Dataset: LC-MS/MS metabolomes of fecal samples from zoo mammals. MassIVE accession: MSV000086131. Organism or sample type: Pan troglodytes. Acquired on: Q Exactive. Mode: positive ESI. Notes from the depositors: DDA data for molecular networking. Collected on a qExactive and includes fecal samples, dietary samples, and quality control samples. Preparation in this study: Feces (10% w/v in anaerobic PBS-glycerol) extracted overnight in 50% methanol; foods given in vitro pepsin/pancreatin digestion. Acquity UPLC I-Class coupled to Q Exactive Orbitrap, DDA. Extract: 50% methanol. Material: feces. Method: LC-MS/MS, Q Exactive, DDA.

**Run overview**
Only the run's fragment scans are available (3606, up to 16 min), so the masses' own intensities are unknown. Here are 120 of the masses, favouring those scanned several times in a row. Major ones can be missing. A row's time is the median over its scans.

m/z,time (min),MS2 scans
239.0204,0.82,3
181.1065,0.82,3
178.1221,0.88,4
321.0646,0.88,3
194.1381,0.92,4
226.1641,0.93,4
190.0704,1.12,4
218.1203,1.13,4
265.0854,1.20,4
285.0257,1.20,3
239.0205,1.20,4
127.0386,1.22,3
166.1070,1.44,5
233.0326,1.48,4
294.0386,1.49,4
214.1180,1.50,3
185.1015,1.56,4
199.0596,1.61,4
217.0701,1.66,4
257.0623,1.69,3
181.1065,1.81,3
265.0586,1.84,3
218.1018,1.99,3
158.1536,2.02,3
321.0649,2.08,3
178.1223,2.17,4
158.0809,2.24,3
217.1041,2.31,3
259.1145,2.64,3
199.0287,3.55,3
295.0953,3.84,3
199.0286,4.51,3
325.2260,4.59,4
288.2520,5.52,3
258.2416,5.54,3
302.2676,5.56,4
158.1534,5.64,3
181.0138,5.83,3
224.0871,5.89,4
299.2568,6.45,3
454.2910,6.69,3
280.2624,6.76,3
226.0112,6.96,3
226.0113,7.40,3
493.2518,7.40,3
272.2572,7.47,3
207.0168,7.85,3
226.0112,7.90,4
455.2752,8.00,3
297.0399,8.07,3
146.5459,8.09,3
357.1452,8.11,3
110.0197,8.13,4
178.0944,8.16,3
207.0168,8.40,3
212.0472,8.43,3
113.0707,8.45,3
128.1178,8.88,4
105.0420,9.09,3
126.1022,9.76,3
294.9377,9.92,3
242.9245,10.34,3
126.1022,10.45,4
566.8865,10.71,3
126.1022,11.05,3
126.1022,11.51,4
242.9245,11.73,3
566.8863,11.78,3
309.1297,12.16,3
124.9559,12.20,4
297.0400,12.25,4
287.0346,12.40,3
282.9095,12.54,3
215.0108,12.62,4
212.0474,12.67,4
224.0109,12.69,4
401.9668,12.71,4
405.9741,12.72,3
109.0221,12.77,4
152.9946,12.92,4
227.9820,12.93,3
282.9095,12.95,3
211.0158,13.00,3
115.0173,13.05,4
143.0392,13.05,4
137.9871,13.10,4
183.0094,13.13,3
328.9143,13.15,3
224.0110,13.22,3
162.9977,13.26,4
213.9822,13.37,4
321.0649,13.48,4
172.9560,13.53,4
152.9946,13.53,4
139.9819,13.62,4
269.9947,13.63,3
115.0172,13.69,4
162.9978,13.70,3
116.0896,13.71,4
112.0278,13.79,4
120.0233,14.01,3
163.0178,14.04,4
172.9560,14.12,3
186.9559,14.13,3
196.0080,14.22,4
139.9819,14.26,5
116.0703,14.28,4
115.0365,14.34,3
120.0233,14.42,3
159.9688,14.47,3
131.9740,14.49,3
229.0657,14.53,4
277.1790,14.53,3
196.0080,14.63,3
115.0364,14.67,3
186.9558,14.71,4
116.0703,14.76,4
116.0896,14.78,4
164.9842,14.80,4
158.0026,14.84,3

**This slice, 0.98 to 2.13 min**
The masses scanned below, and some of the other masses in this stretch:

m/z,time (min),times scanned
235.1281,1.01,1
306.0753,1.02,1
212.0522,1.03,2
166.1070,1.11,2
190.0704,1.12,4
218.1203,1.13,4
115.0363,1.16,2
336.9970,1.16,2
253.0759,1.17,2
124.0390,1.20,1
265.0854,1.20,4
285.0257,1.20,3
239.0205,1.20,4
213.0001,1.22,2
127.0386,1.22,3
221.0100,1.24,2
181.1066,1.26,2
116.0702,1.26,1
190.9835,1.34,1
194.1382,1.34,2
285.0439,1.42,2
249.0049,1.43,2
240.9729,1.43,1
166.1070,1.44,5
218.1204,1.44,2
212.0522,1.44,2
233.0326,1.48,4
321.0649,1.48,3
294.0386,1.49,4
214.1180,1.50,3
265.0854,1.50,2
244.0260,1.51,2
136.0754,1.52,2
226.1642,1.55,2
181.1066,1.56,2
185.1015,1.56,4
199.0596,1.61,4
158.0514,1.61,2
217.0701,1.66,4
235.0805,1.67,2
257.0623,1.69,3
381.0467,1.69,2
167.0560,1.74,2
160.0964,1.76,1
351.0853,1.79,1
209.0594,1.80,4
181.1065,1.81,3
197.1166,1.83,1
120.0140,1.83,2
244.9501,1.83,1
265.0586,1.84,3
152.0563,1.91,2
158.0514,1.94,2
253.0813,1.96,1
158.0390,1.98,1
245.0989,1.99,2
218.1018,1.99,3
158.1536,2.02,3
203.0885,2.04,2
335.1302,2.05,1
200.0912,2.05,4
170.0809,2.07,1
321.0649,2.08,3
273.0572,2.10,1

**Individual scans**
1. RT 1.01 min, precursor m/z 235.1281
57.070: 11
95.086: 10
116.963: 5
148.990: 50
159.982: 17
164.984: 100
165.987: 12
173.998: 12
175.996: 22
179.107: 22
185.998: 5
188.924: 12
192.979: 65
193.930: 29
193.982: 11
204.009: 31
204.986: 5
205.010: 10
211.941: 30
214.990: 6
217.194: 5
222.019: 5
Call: Fragments with one fitting formula: 95.086 C7H11+, 57.070 C4H9+. No confident formula. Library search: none.

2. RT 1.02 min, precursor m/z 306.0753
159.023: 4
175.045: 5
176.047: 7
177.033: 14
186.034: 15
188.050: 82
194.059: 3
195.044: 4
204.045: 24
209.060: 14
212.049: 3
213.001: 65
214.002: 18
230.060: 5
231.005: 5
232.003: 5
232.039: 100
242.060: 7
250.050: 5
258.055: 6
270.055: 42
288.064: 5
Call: Mass differences fit 2 H2O to 270.055, C5H7NO3 to 177.033. No confident formula. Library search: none.

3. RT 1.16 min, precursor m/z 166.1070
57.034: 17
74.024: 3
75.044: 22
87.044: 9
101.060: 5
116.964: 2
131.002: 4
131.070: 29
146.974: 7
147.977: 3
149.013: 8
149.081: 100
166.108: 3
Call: The ion is C6H16NO4+. (p = 0.99).
Peak assignments:
166.108 = C6H16NO4+ precursor
149.081 = C6H13O4+ loss of NH3
131.070 = C6H11O3+ loss of H2O + NH3
101.060 = C5H9O2+
87.044 = C4H7O2+
75.044 = C3H7O2+ loss of C3H9NO2
57.034 = C3H5O+

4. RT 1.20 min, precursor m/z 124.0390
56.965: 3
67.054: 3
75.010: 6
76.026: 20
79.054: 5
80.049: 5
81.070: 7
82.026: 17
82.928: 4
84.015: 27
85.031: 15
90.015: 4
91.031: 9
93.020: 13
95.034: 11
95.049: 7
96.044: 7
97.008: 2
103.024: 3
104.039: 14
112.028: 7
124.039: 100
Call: Likely formula C6H5NO2 ([M+H]+, ion C6H6NO2+).

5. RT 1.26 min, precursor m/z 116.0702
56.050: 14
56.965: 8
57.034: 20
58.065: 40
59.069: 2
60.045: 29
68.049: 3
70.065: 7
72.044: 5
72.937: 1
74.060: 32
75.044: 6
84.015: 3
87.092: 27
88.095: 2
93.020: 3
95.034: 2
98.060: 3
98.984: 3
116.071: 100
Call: The ion is C5H10NO2+. (p = 1.00).
Peak assignments:
116.071 = C5H10NO2+ precursor
98.060 = C5H8NO+ loss of H2O
75.044 = C3H7O2+ loss of C2H3N
74.060 = C3H8NO+ loss of C2H2O
72.044 = C3H6NO+ loss of C2H4O
70.065 = C4H8N+ loss of CH2O2
68.049 = C4H6N+ loss of CH4O2
60.045 = C2H6NO+ loss of C3H4O
58.065 = C3H8N+ loss of C2H2O2
57.034 = C3H5O+ loss of C2H5NO
56.050 = C3H6N+ loss of C2H4O2

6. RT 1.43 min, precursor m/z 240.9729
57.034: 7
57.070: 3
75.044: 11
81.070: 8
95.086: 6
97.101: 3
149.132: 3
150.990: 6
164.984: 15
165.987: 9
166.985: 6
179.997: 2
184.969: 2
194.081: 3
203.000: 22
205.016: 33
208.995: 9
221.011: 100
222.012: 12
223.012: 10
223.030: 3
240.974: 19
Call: Fragments with one fitting formula: 57.034 C3H5O+. No confident formula. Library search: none.

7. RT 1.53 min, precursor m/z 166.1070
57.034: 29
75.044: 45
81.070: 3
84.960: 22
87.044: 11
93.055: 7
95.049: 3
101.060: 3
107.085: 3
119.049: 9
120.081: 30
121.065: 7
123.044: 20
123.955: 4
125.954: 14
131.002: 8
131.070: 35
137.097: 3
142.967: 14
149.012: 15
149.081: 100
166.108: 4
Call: Likely formula C6H12O4 ([M+NH4]+, ion C6H16NO4+). (p = 0.96).
Peak assignments:
166.108 = C6H16NO4+ precursor
149.081 = C6H13O4+ loss of NH3
131.070 = C6H11O3+ loss of H2O + NH3
93.055 = C3H9O3+ loss of C3H7NO
87.044 = C4H7O2+
75.044 = C3H7O2+ loss of C3H9NO2
57.034 = C3H5O+

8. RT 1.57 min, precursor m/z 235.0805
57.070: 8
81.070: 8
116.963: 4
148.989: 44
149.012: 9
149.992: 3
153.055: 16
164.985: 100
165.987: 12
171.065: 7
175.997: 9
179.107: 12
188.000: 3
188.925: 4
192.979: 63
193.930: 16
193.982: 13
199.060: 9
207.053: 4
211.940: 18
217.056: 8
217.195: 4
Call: Fragments with one fitting formula: 171.065 C8H11O4+, 81.070 C6H9+, 57.070 C4H9+. No confident formula. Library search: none.

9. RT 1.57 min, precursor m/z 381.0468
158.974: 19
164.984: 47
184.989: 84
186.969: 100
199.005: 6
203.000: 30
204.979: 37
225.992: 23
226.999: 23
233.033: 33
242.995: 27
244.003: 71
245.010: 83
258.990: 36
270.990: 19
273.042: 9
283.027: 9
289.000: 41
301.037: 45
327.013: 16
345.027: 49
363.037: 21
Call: Likely iron adduct ion: FeC12H21O10+. (p = 0.85)

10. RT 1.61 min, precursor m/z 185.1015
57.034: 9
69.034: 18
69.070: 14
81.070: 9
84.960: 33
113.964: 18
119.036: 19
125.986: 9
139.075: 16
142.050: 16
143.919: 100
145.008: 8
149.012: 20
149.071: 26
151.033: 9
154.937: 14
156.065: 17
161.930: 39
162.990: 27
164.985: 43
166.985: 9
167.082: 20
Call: Ion formula probably C6H17O6+. Another ion of the same compound would help confirm this. Much of the strong signal is not assigned to this ion.

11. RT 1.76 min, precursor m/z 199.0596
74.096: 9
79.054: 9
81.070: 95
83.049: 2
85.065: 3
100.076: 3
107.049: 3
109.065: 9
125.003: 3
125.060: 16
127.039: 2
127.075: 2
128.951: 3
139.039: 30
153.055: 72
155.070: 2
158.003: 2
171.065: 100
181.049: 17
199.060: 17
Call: The ion is C9H11O5+. (p = 1.00).
Peak assignments:
199.060 = C9H11O5+ precursor
181.049 = C9H9O4+ loss of H2O
171.065 = C8H11O4+ loss of CO
153.055 = C8H9O3+ loss of CH2O2
139.039 = C7H7O3+ loss of C2H4O2
125.060 = C7H9O2+ loss of C2H2O3
109.065 = C7H9O+ loss of C2H2O4
81.070 = C6H9+ loss of C3H2O5
79.054 = C6H7+ loss of C3H4O5

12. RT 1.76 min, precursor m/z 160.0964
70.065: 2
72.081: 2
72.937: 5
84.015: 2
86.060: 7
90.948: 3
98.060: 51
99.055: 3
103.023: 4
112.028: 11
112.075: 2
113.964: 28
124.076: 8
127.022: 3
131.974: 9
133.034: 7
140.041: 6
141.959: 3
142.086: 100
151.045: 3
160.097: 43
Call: Likely formula C7H13NO3 ([M+H]+, ion C7H14NO3+). (p = 0.97).
Possible structures for C7H13NO3 [M+H]+ (probability):
1-(2,3-dihydroxypropyl)pyrrolidin-2-one, O=C1CCCN1CC(O)CO (in silico): 0.17
none of these: 0.83
Peak assignments:
160.097 = C7H14NO3+ precursor
142.086 = C7H12NO2+ loss of H2O
124.076 = C7H10NO+ loss of 2 H2O
98.060 = C5H8NO+ loss of C2H6O2
86.060 = C4H8NO+ loss of C3H6O2

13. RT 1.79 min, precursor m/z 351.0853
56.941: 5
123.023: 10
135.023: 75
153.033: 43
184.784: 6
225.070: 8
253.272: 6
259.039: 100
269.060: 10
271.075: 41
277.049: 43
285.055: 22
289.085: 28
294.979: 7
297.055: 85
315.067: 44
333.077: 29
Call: Formula only (level 4): ion C20H15O6+; adduct uncertain.
Peak assignments:
289.085 = C19H13O3+ loss of CH2O3
277.049 = C17H9O4+ loss of C3H6O2
271.075 = C19H11O2+ loss of CH4O4

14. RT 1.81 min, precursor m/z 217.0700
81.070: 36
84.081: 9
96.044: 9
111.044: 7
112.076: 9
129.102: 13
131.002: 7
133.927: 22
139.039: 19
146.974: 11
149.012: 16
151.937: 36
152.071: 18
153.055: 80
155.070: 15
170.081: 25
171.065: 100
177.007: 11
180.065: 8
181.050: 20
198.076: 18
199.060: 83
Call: Mass differences fit H2O to 199.060, 2 H2O to 181.050, CH2O2 to 171.065, CH2O2 + H2O to 153.055. Tentative formulas, best first: C9H13O6+, score 0.96. The first would be C9H12O6 as [M+H]+. If C9H13O6+: fragment formulas: 199.060 C9H11O5+, 181.050 C9H9O4+, 171.065 C8H11O4+, 155.070 C8H11O3+, 153.055 C8H9O3+, 139.039 C7H7O3+, 111.044 C6H7O2+, 81.070 C6H9+. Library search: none.

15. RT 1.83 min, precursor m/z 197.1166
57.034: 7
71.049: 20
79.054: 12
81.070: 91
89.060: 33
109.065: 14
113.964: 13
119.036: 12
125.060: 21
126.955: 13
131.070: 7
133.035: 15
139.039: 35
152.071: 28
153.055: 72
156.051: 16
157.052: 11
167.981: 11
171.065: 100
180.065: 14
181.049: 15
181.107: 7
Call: Ion formula probably C11H17O3+. (p = 0.53).
Peak assignments:
153.055 = C8H9O3+ loss of C3H8
139.039 = C7H7O3+ loss of C4H10
131.070 = C6H11O3+ loss of C5H6
125.060 = C7H9O2+ loss of C4H8O
109.065 = C7H9O+ loss of C4H8O2
81.070 = C6H9+ loss of C5H8O3
79.054 = C6H7+ loss of C5H10O3
71.049 = C4H7O+ loss of C7H10O2
57.034 = C3H5O+ loss of C8H12O2

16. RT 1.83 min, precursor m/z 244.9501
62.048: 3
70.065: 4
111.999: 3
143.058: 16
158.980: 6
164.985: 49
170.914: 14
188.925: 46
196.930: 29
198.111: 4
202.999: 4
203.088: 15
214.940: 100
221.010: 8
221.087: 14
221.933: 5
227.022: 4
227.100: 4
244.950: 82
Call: Reads as inorganic or metal-containing ion. (p = 0.80)

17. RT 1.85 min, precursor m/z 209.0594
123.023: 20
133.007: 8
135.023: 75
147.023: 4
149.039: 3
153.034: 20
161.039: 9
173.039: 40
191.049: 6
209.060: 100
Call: Level 4: C14H9O2+.

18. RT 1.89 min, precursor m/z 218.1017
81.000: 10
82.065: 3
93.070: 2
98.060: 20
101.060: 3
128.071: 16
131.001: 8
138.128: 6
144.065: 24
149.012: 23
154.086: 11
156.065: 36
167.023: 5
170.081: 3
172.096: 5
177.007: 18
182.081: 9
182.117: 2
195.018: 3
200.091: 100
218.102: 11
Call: Likely formula C9H15NO5 ([M+H]+, ion C9H16NO5+). (p = 0.88).
Peak assignments:
218.102 = C9H16NO5+ precursor
200.091 = C9H14NO4+ loss of H2O
182.081 = C9H12NO3+ loss of 2 H2O
172.096 = C8H14NO3+ loss of CH2O2
156.065 = C7H10NO3+ loss of C2H6O2
154.086 = C8H12NO2+ loss of CH2O2 + H2O
144.065 = C6H10NO3+ loss of C3H6O2
128.071 = C6H10NO2+ loss of C3H6O3
98.060 = C5H8NO+ loss of C4H8O4

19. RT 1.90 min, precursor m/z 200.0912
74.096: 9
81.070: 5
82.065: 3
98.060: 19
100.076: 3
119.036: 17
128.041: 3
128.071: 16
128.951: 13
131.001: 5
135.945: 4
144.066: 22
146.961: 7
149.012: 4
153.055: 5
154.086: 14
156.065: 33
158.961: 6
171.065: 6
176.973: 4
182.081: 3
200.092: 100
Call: Ion formula probably C9H14NO4+. (p = 0.69).
Peak assignments:
200.092 = C9H14NO4+ precursor
182.081 = C9H12NO3+ loss of H2O
171.065 = C8H11O4+ loss of CH3N
156.065 = C7H10NO3+ loss of C2H4O
154.086 = C8H12NO2+ loss of CH2O2
153.055 = C8H9O3+ loss of CH5NO
144.066 = C6H10NO3+ loss of C3H4O
128.071 = C6H10NO2+ loss of C3H4O2
119.036 = C7H5NO+•
100.076 = C5H10NO+ loss of C4H4O3
98.060 = C5H8NO+ loss of C4H6O3
82.065 = C5H8N+ loss of C4H6O4
81.070 = C6H9+ loss of C3H5NO4

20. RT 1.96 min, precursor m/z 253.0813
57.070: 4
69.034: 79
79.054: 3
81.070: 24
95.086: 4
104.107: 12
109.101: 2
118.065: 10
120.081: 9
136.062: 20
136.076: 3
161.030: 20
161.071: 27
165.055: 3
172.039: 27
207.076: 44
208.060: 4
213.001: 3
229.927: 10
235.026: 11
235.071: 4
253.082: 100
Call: C11H13N2O5+ fits the precursor's mass; [M+H]+ of C11H12N2O5. Structure not assigned.
Peak assignments:
253.082 = C11H13N2O5+ precursor
235.071 = C11H11N2O4+ loss of H2O
208.060 = C10H10NO4+ loss of CH3NO
207.076 = C10H11N2O3+ loss of CH2O2
172.039 = C10H6NO2+
161.071 = C9H9N2O+ loss of C2H4O4
120.081 = C8H10N+ loss of C3H3NO5
118.065 = C8H8N+ loss of C3H5NO5
95.086 = C7H11+ loss of C4H2N2O5
81.070 = C6H9+ loss of C5H4N2O5
69.034 = C4H5O+ loss of C7H8N2O4
57.070 = C4H9+ loss of C7H4N2O5

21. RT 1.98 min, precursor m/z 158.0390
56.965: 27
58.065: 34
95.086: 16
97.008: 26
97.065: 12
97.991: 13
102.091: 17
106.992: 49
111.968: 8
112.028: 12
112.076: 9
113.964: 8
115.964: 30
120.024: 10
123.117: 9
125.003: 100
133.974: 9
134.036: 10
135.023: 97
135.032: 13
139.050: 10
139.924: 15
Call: Fragments with one fitting formula: 97.065 C6H9O+, 58.065 C3H8N+. No confident formula. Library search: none.

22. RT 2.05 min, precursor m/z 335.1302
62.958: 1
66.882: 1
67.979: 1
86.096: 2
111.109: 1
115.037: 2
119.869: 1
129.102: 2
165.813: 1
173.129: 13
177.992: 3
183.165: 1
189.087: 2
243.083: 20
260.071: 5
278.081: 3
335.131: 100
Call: Fragments with one fitting formula: 129.102 C6H13N2O+, 86.096 C5H12N+. No confident formula. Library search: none.

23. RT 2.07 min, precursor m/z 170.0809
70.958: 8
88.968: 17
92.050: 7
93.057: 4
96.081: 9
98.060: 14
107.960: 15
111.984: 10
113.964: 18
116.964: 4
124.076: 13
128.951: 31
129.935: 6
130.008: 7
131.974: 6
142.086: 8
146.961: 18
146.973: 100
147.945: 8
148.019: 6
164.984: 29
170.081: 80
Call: The ion is C8H12NO3+. Another ion of the same compound would help confirm this.

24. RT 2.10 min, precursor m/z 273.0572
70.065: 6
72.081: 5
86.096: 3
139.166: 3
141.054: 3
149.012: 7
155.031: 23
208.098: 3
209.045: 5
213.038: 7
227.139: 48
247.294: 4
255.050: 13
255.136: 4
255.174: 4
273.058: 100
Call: Mass differences fit C2H4O2 to 213.038. Fragments with one fitting formula: 141.054 C7H9O3+, 72.081 C4H10N+, 70.065 C4H8N+. No confident formula. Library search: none.

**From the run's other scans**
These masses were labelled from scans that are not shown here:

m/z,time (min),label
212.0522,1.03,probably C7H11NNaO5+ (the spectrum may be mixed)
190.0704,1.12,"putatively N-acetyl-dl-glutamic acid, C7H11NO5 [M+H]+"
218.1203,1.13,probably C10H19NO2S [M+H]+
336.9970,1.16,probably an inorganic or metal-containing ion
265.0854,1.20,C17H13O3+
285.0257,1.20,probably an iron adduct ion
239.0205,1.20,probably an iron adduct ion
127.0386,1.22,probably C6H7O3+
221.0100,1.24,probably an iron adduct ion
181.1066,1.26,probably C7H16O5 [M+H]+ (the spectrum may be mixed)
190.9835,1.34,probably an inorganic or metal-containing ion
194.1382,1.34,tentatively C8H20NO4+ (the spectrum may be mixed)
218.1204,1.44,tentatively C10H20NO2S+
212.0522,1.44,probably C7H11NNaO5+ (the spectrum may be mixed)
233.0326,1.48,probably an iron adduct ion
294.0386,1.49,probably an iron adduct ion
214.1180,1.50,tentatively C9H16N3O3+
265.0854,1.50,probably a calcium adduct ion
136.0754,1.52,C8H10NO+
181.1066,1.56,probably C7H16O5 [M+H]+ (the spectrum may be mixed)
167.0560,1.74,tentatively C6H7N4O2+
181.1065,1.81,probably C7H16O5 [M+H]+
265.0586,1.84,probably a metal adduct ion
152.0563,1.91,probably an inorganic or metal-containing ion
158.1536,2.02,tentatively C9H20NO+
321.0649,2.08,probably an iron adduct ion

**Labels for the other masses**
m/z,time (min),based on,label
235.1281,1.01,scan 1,unknown
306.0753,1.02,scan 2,unknown
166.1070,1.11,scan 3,C6H16NO4+
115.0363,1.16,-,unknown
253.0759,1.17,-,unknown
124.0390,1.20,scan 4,probably C6H5NO2 [M+H]+
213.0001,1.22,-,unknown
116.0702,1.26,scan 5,C5H10NO2+
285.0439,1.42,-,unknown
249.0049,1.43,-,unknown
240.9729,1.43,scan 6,unknown
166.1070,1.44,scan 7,probably C6H12O4 [M+NH4]+
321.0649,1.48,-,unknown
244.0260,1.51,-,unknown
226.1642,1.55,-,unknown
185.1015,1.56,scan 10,tentatively C6H17O6+ (the spectrum may be mixed)
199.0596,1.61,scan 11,C9H11O5+
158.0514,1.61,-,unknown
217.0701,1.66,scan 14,unknown
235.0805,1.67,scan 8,unknown
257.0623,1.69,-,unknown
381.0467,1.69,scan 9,probably an iron adduct ion
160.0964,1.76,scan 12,probably C7H13NO3 [M+H]+
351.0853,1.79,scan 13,C20H15O6+
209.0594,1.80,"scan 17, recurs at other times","C14H9O2+ (perhaps background, or a peak's tail)"
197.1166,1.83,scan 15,tentatively C11H17O3+
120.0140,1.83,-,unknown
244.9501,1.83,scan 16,probably an inorganic or metal-containing ion
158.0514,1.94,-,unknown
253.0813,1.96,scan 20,probably C11H12N2O5 [M+H]+
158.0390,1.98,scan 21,unknown
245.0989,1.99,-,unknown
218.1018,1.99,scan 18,probably C9H15NO5 [M+H]+
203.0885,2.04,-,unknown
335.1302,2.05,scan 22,unknown
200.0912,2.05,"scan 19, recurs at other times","tentatively C9H14NO4+ (perhaps background, or a peak's tail)"
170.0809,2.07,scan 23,probably C8H12NO3+
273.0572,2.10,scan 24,unknown